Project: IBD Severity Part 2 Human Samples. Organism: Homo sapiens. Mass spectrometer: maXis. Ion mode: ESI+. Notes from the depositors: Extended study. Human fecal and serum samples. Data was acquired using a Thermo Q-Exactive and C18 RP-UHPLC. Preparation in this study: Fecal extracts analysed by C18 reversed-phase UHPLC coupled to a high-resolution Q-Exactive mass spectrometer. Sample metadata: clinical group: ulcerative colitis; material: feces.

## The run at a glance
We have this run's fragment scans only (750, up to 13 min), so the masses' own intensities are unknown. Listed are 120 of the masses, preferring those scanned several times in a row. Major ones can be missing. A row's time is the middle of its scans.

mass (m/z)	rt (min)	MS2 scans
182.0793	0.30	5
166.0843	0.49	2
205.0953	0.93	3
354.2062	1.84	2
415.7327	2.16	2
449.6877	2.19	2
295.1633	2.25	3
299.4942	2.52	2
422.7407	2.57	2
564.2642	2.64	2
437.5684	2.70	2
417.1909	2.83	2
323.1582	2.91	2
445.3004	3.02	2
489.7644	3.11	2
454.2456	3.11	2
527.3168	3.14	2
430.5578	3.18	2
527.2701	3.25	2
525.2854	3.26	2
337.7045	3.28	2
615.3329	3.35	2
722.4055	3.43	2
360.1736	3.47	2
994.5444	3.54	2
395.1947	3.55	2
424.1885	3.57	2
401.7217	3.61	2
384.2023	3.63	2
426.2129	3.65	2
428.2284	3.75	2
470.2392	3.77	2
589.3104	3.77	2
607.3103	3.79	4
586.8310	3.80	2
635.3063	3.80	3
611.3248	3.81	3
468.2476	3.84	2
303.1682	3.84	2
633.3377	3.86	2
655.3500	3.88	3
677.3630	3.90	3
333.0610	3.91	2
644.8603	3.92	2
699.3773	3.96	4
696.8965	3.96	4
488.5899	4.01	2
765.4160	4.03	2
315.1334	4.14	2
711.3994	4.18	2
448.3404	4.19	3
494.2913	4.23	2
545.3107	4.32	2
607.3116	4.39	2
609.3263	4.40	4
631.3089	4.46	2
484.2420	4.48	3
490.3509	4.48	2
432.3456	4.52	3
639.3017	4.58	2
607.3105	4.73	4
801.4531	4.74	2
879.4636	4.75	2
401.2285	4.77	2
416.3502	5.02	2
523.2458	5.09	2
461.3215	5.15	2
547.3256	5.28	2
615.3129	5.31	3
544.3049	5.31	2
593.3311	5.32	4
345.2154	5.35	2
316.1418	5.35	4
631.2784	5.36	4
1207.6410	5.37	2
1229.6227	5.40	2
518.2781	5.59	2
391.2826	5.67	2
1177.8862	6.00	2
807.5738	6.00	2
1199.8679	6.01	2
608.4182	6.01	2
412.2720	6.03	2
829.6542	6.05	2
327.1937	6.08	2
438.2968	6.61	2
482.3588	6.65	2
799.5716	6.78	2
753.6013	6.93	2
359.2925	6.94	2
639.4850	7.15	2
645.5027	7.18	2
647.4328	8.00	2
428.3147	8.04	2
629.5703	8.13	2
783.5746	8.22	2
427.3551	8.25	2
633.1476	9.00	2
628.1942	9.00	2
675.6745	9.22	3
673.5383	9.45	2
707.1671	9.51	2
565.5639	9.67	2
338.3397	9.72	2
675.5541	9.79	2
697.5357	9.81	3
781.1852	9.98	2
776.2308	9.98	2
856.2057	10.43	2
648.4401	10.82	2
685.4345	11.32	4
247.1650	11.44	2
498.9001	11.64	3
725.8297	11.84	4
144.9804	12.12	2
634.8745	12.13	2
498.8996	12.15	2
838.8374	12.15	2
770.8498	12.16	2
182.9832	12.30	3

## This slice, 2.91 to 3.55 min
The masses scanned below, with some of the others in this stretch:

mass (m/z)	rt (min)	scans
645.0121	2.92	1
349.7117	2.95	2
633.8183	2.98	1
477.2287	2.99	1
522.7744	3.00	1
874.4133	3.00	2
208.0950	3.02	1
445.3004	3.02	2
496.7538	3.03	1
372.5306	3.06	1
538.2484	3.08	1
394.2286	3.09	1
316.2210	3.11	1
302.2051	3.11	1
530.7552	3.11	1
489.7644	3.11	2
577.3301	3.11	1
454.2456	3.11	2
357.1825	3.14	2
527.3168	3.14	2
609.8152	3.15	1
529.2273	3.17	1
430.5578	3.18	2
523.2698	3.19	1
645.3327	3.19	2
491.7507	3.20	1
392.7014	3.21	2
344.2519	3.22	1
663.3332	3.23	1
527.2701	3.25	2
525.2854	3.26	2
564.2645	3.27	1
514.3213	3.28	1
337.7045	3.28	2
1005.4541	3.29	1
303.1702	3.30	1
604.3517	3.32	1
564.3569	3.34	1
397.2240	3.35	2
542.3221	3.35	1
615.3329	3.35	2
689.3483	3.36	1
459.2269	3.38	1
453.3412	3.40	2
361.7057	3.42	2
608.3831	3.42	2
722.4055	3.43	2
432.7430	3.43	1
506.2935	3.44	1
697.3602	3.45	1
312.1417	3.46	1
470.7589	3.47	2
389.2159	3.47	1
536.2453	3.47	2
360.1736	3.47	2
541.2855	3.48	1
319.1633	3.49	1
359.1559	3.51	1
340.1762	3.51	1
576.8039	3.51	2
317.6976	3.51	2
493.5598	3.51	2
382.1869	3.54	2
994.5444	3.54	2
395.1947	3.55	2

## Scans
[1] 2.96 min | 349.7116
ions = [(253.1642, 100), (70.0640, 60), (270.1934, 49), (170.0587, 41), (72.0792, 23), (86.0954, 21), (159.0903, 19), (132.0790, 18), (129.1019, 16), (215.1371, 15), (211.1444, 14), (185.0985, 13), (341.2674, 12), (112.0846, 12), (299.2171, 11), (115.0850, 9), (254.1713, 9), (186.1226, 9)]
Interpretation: Low-mass fragments fit 132.0790 C9H10N+, 129.1019 C6H13N2O+, 115.0850 C5H11N2O+, 86.0954 C5H12N+, 72.0792 C4H10N+, 70.0640 C4H8N+. Possible markers: 86.0954 (leucine or isoleucine immonium), 70.0640 (proline immonium).

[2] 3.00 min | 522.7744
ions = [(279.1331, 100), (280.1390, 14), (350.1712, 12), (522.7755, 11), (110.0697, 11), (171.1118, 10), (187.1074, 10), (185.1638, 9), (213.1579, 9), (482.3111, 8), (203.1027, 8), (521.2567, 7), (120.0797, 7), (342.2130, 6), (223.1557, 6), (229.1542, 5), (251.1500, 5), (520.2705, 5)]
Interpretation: Low-mass fragments fit 120.0797 C8H10N+, 110.0697 C5H8N3+.

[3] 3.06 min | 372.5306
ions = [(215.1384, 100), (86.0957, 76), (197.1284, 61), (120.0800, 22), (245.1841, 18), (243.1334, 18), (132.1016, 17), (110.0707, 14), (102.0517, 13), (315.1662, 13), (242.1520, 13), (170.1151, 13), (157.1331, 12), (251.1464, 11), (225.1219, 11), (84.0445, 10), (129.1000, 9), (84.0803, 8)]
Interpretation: Low-mass fragments fit 157.1331 C8H17N2O+, 132.1016 C6H14NO2+, 120.0800 C8H10N+, 86.0957 C5H12N+, 84.0803 C5H10N+, 84.0445 C4H6NO+. Possible markers: 120.0800 (phenylalanine immonium), 86.0957 (leucine or isoleucine immonium).

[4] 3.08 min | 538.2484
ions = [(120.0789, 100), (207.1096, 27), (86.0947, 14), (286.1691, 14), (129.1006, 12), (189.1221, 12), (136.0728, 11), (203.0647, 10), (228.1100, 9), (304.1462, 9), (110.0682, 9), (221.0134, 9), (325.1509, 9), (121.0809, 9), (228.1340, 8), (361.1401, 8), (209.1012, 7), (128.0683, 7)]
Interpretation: Low-mass fragments fit 86.0947 C5H12N+.

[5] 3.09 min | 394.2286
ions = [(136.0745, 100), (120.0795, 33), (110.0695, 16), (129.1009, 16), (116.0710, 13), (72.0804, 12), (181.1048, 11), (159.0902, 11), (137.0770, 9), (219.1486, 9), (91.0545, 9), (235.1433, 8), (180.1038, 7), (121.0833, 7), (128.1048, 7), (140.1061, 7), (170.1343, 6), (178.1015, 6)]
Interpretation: C20H32N3O5+; most likely C20H31N3O5 as [M+H]+. No structure assigned. A better scan would help confirm this.
Fragment ions:
  235.1433 C13H19N2O2+
  219.1486 C13H19N2O+
  181.1048 C7H17O5+
  159.0902 C10H11N2+
  140.1061 C8H14NO+
  136.0745 C8H10NO+
  129.1009 C6H13N2O+
  128.1048 C7H14NO+
  120.0795 C8H10N+
  110.0695 C5H8N3+
  91.0545 C7H7+
  72.0804 C4H10N+
Possible structures for C20H31N3O5 [M+H]+ (probability):
  Tyr-Val-Ile, CCC(C)C(NC(=O)C(NC(=O)C(N)Cc1ccc(O)cc1)C(C)C)C(=O)O: 0.12
  Tyr-Val-Leu, CC(C)CC(NC(=O)C(NC(=O)C(N)Cc1ccc(O)cc1)C(C)C)C(=O)O: 0.07
  Tyr-Ile-Val, CCC(C)C(NC(=O)C(N)Cc1ccc(O)cc1)C(=O)NC(C(=O)O)C(C)C: 0.07
  Tyr-Leu-Val, CC(C)CC(NC(=O)C(N)Cc1ccc(O)cc1)C(=O)NC(C(=O)O)C(C)C: 0.07
  Leu-Tyr-Val, CC(C)CC(N)C(=O)NC(Cc1ccc(O)cc1)C(=O)NC(C(=O)O)C(C)C: 0.03
  not listed: 0.64

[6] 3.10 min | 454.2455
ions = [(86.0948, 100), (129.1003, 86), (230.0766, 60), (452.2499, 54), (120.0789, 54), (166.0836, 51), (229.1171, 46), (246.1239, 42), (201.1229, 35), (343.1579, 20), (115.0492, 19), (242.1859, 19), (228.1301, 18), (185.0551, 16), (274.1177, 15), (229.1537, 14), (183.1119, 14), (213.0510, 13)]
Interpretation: Low-mass fragments fit 86.0948 C5H12N+. Possible markers: 86.0948 (leucine or isoleucine immonium).

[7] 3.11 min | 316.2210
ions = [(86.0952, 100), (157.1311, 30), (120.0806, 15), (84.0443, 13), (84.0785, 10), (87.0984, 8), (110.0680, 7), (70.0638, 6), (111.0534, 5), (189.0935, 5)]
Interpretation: Tentative composition C15H30N3O4+. A better scan would help confirm this.
Fragment ions:
  157.1311 C8H17N2O+
  120.0806 C8H10N+
  111.0534 C5H7N2O+
  86.0952 C5H12N+
  84.0443 C4H6NO+
  70.0638 C4H8N+

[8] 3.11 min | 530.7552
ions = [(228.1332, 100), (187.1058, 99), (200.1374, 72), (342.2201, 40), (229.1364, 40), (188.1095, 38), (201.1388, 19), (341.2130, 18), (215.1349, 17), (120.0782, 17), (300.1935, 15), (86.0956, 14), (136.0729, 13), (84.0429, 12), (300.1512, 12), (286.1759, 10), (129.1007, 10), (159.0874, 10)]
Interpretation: Low-mass fragments fit 86.0956 C5H12N+.

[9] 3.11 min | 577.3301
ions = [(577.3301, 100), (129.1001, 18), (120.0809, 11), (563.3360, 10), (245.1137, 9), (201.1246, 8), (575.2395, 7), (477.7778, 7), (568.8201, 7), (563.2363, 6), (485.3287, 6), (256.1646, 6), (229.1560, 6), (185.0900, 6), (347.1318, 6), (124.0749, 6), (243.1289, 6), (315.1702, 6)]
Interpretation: Not annotated.

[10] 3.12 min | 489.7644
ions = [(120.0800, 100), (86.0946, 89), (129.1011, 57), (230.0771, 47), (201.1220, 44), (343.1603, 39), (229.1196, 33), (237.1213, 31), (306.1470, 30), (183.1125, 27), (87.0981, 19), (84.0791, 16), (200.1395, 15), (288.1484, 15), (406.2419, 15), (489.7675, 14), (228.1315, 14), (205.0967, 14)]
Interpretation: Low-mass fragments fit 120.0800 C8H10N+, 86.0946 C5H12N+, 84.0791 C5H10N+. Possible markers: 120.0800 (phenylalanine immonium), 86.0946 (leucine or isoleucine immonium), 84.0791 (lysine or pipecolate immonium).

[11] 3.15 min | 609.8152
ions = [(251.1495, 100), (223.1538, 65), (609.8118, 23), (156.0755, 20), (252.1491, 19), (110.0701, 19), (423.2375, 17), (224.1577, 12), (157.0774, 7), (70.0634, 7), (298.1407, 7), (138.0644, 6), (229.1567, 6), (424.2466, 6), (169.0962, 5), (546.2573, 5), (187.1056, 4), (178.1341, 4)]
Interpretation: Low-mass fragments fit 138.0644 C6H8N3O+, 70.0634 C4H8N+.

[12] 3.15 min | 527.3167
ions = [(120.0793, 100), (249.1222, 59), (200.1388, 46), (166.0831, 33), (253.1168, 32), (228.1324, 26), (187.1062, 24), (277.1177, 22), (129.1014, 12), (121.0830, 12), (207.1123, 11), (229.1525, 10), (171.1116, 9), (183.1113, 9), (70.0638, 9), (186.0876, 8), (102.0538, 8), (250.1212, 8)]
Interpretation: C24H43N6O7+; most likely C24H42N6O7 as [M+H]+. No structure assigned. A better scan would help confirm this.
Fragment ions:
  250.1212 C17H16NO+
  249.1222 C13H17N2O3+
  229.1525 C11H21N2O3+
  228.1324 C10H18N3O3+
  207.1123 C11H15N2O2+
  187.1062 C8H15N2O3+
  183.1113 C9H15N2O2+
  171.1116 C8H15N2O2+
  129.1014 C6H13N2O+
  120.0793 C8H10N+
  102.0538 C4H8NO2+
  70.0638 C4H8N+

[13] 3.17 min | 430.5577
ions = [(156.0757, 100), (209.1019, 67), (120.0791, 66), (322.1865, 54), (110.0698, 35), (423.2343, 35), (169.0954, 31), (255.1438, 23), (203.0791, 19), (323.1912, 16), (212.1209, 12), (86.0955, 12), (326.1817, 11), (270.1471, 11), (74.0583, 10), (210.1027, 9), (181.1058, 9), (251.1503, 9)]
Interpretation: Low-mass fragments fit 120.0791 C8H10N+, 110.0698 C5H8N3+, 86.0955 C5H12N+, 74.0583 C3H8NO+. Possible markers: 120.0791 (phenylalanine immonium), 110.0698 (histidine immonium).

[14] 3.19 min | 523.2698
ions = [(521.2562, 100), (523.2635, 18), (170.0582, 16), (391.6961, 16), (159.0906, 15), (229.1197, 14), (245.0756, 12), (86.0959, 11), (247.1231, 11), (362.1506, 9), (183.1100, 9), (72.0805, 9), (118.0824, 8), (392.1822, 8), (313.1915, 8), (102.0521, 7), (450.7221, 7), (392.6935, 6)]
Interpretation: Low-mass fragments fit 86.0959 C5H12N+, 72.0805 C4H10N+.

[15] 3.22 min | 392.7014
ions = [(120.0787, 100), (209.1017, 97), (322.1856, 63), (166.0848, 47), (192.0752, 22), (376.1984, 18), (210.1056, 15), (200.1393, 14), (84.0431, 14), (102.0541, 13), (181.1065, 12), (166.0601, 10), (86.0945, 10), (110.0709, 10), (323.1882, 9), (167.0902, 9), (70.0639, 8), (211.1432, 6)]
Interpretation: Low-mass fragments fit 102.0541 C4H8NO2+, 84.0431 C4H6NO+, 70.0639 C4H8N+.

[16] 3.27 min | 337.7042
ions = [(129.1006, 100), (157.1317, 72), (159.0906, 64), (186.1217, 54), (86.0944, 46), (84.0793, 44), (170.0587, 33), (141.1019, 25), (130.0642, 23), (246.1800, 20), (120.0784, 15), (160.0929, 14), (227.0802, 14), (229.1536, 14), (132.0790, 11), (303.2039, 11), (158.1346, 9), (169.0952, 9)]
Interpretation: Low-mass fragments fit 132.0790 C9H10N+, 130.0642 C9H8N+, 84.0793 C5H10N+. Possible markers: 130.0642 (indole methylene), 84.0793 (lysine or pipecolate immonium).

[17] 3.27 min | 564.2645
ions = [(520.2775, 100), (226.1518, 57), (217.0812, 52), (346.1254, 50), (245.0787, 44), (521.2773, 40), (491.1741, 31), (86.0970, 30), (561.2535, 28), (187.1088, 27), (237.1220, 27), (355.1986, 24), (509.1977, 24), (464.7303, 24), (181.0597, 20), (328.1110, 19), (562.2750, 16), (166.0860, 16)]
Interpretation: Unassigned.

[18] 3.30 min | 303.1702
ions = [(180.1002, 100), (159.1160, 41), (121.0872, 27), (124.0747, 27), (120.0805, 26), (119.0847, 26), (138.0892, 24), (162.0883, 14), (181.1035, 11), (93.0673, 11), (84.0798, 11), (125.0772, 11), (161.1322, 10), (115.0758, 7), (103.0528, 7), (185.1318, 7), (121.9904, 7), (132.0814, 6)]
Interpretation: Tentative composition C17H23N2O3+. A better scan would help confirm this.
Fragment ions:
  185.1318 C14H17+
  180.1002 C10H14NO2+
  159.1160 C12H15+
  138.0892 C8H12NO+
  124.0747 C7H10NO+
  121.0872 C8H11N+•
  120.0805 C8H10N+
  119.0847 C9H11+
  103.0528 C8H7+
  84.0798 C5H10N+

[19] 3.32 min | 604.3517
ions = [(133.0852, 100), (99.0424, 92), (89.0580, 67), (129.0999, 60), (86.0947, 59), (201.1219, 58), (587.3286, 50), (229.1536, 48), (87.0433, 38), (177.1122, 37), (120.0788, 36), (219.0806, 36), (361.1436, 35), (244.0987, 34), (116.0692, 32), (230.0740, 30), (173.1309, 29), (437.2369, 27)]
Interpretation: Low-mass fragments fit 173.1309 C13H17+, 133.0852 C6H13O3+, 116.0692 C5H10NO2+, 89.0580 C4H9O2+, 87.0433 C4H7O2+, 86.0947 C5H12N+. Possible markers: 133.0852 (polyethylene glycol unit), 89.0580 (polyethylene glycol unit), 86.0947 (leucine or isoleucine immonium).

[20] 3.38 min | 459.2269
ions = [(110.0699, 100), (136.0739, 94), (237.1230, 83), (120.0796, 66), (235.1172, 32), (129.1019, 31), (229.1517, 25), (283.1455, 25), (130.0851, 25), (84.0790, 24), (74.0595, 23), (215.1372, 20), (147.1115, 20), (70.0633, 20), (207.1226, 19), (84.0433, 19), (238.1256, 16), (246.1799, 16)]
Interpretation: Low-mass fragments fit 129.1019 C6H13N2O+, 120.0796 C8H10N+, 84.0790 C5H10N+, 84.0433 C4H6NO+, 74.0595 C3H8NO+. Possible markers: 120.0796 (phenylalanine immonium), 84.0790 (lysine or pipecolate immonium), 84.0433 (glutamate or glutamine fragment).

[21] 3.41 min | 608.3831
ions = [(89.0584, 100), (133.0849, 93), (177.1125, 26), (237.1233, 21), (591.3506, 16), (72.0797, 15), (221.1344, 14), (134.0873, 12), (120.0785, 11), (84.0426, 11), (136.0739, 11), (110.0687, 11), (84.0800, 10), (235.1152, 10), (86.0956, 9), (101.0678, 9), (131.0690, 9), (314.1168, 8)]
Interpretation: The ion is C26H58NO14+.
Fragment ions:
  591.3506 C26H55O14+ (loss of NH3)
  235.1152 C10H19O6+
  177.1125 C11H15NO+•
  133.0849 C6H13O3+
  131.0690 C6H11O3+
  89.0584 C4H9O2+

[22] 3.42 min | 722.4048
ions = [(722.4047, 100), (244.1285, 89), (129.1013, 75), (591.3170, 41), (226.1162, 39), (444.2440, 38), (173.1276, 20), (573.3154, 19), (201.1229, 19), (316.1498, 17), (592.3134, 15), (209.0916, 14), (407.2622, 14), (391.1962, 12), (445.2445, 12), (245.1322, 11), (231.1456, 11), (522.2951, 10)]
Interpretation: C34H56N7O10+; most likely C34H55N7O10 as [M+H]+. No structure assigned.
Fragment ions:
  722.4047 C34H56N7O10+ (precursor)
  592.3134 C30H46N3O9+
  226.1162 C10H16N3O3+
  209.0916 C10H13N2O3+
  201.1229 C9H17N2O3+
  173.1276 C8H17N2O2+
  129.1013 C6H13N2O+

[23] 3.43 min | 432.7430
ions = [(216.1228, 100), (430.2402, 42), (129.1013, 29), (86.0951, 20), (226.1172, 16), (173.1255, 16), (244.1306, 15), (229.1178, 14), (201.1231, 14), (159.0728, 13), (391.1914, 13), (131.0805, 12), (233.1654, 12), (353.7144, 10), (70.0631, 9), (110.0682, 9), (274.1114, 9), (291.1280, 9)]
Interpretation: Low-mass fragments fit 86.0951 C5H12N+. Possible markers: 86.0951 (leucine or isoleucine immonium).

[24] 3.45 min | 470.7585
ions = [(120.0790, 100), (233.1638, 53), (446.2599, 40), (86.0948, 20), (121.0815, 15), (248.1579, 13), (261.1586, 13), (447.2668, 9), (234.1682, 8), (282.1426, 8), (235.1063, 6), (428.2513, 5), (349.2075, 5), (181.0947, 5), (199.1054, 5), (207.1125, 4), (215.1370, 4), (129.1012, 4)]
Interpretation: Low-mass fragments fit 120.0790 C8H10N+, 86.0948 C5H12N+. Possible markers: 120.0790 (phenylalanine immonium), 86.0948 (leucine or isoleucine immonium).

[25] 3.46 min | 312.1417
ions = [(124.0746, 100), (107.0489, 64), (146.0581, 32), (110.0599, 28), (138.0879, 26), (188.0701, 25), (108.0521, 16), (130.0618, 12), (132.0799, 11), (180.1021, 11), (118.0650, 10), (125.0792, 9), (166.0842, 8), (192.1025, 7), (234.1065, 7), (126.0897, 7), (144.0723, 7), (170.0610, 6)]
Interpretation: Tentative composition C15H22NO6+.
Fragment ions:
  166.0842 C9H12NO2+
  146.0581 C9H8NO+
  132.0799 C9H10N+
  126.0897 C7H12NO+
  124.0746 C7H10NO+
  118.0650 C8H8N+
  110.0599 C6H8NO+
  107.0489 C7H7O+

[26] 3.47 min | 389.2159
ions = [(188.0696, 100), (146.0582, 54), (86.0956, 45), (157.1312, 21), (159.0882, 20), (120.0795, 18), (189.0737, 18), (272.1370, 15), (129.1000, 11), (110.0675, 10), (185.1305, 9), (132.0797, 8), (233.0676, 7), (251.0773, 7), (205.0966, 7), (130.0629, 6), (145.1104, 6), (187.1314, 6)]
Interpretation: Tentative composition C20H29N4O4+.
Fragment ions:
  272.1370 C15H18N3O2+
  205.0966 C11H13N2O2+
  188.0696 C11H10NO2+
  187.1314 C10H19O3+
  185.1305 C14H17+
  157.1312 C8H17N2O+
  146.0582 C9H8NO+
  132.0797 C9H10N+
  130.0629 C9H8N+
  129.1000 C6H13N2O+
  120.0795 C8H10N+
  86.0956 C5H12N+
Possible structures for C20H28N4O4 [M+H]+ (probability):
  CC(C)CC(N)C(=O)NC(C)C(=O)NC(Cc1c[nH]c2ccccc12)C(=O)O: 0.16
  CC(C)CC(NC(=O)C(C)N)C(=O)NC(Cc1c[nH]c2ccccc12)C(=O)O: 0.13
  CCC(C)C(N)C(=O)NC(C)C(=O)NC(Cc1c[nH]c2ccccc12)C(=O)O: 0.11
  CCC(C)C(NC(=O)C(C)N)C(=O)NC(Cc1c[nH]c2ccccc12)C(=O)O: 0.08
  not listed: 0.52

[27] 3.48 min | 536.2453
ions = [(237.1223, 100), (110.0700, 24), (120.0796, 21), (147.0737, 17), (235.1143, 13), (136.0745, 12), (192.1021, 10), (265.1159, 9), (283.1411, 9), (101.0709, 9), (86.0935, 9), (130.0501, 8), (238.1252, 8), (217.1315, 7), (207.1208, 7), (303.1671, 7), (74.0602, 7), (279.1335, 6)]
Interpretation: Low-mass fragments fit 120.0796 C8H10N+, 101.0709 C4H9N2O+, 74.0602 C3H8NO+. Possible markers: 120.0796 (phenylalanine immonium).

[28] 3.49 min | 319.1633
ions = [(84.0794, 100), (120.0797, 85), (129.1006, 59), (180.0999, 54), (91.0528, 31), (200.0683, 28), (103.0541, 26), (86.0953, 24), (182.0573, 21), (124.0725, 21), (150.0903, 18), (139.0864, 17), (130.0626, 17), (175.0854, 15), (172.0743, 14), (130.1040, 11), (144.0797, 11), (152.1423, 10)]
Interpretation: Tentative composition C17H23N2O4+.
Fragment ions:
  200.0683 C12H10NO2+
  180.0999 C10H14NO2+
  175.0854 C10H11N2O+
  172.0743 C11H10NO+
  152.1423 C10H18N+
  150.0903 C9H12NO+
  144.0797 C10H10N+
  139.0864 C7H11N2O+
  129.1006 C6H13N2O+
  120.0797 C8H10N+
  103.0541 C8H7+
  91.0528 C7H7+
  86.0953 C5H12N+
  84.0794 C5H10N+

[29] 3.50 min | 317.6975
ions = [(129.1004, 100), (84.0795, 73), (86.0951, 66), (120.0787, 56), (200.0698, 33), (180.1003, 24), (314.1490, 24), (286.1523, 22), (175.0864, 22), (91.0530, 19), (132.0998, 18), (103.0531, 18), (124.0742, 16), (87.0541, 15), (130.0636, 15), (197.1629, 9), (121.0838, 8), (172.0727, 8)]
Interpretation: Low-mass fragments fit 103.0531 C8H7+, 91.0530 C7H7+, 87.0541 C3H7N2O+, 86.0951 C5H12N+, 84.0795 C5H10N+. Possible markers: 91.0530 (benzyl or tropylium), 86.0951 (leucine or isoleucine immonium), 84.0795 (lysine or pipecolate immonium).

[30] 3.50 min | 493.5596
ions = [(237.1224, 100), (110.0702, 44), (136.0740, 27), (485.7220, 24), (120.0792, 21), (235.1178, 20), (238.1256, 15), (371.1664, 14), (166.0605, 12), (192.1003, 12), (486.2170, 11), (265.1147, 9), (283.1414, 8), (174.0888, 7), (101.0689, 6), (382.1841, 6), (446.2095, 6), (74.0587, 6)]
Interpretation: Low-mass fragments fit 120.0792 C8H10N+, 74.0587 C3H8NO+. Possible markers: 120.0792 (phenylalanine immonium).

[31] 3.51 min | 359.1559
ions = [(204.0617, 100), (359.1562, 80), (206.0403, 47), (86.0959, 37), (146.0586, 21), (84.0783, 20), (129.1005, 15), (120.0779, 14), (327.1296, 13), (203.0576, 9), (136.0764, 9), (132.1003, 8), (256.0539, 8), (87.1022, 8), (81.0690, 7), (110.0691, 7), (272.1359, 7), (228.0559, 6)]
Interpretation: Losses from the precursor: CH4O to 327.1296. Low-mass fragments fit 86.0959 C5H12N+, 81.0690 C6H9+. Possible markers: 86.0959 (leucine or isoleucine immonium).

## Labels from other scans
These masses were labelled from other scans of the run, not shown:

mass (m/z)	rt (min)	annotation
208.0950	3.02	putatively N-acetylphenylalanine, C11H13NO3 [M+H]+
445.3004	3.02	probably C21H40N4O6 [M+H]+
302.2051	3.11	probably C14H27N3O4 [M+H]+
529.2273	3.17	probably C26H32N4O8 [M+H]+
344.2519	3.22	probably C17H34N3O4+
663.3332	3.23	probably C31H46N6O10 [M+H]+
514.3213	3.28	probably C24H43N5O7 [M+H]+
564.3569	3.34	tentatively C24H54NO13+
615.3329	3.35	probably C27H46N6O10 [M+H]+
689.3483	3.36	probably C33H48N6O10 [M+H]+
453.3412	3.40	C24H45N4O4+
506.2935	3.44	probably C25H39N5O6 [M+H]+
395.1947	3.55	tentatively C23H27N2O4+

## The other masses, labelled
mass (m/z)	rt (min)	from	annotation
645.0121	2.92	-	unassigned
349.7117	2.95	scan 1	unassigned
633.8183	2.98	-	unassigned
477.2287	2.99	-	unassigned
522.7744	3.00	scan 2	unassigned
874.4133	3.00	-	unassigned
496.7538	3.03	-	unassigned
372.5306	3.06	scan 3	unassigned
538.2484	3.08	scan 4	unassigned
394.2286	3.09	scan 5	probably C20H31N3O5 [M+H]+
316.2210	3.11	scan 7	tentatively C15H30N3O4+
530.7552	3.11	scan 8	unassigned
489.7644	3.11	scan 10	unassigned
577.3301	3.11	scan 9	unassigned
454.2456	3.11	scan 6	unassigned
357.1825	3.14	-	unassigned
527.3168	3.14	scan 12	probably C24H42N6O7 [M+H]+
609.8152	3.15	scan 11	unassigned
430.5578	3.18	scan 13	unassigned
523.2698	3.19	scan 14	unassigned
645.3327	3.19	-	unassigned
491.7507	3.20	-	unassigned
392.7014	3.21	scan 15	unassigned
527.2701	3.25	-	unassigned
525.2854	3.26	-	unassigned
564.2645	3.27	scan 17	unassigned
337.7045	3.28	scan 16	unassigned
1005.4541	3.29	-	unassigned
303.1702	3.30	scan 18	tentatively C17H23N2O3+
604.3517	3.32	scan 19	unassigned
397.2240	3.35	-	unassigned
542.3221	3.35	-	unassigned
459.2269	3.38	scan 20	unassigned
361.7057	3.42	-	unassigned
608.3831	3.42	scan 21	C26H58NO14+
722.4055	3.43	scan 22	probably C34H55N7O10 [M+H]+
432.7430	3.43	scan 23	unassigned
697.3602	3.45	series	likely an ethoxylated polymer, one of a series with steps of C2H4O
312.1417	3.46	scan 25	tentatively C15H22NO6+
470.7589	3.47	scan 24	unassigned
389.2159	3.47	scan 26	tentatively C20H29N4O4+
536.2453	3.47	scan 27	unassigned
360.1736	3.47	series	likely an ethoxylated polymer, one of a series with steps of C2H4O
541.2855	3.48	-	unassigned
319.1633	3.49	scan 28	tentatively C17H23N2O4+
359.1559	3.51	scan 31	unassigned
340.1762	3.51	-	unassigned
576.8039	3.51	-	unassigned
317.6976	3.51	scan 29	unassigned
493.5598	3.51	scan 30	unassigned
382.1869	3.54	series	likely an ethoxylated polymer, one of a series with steps of C2H4O
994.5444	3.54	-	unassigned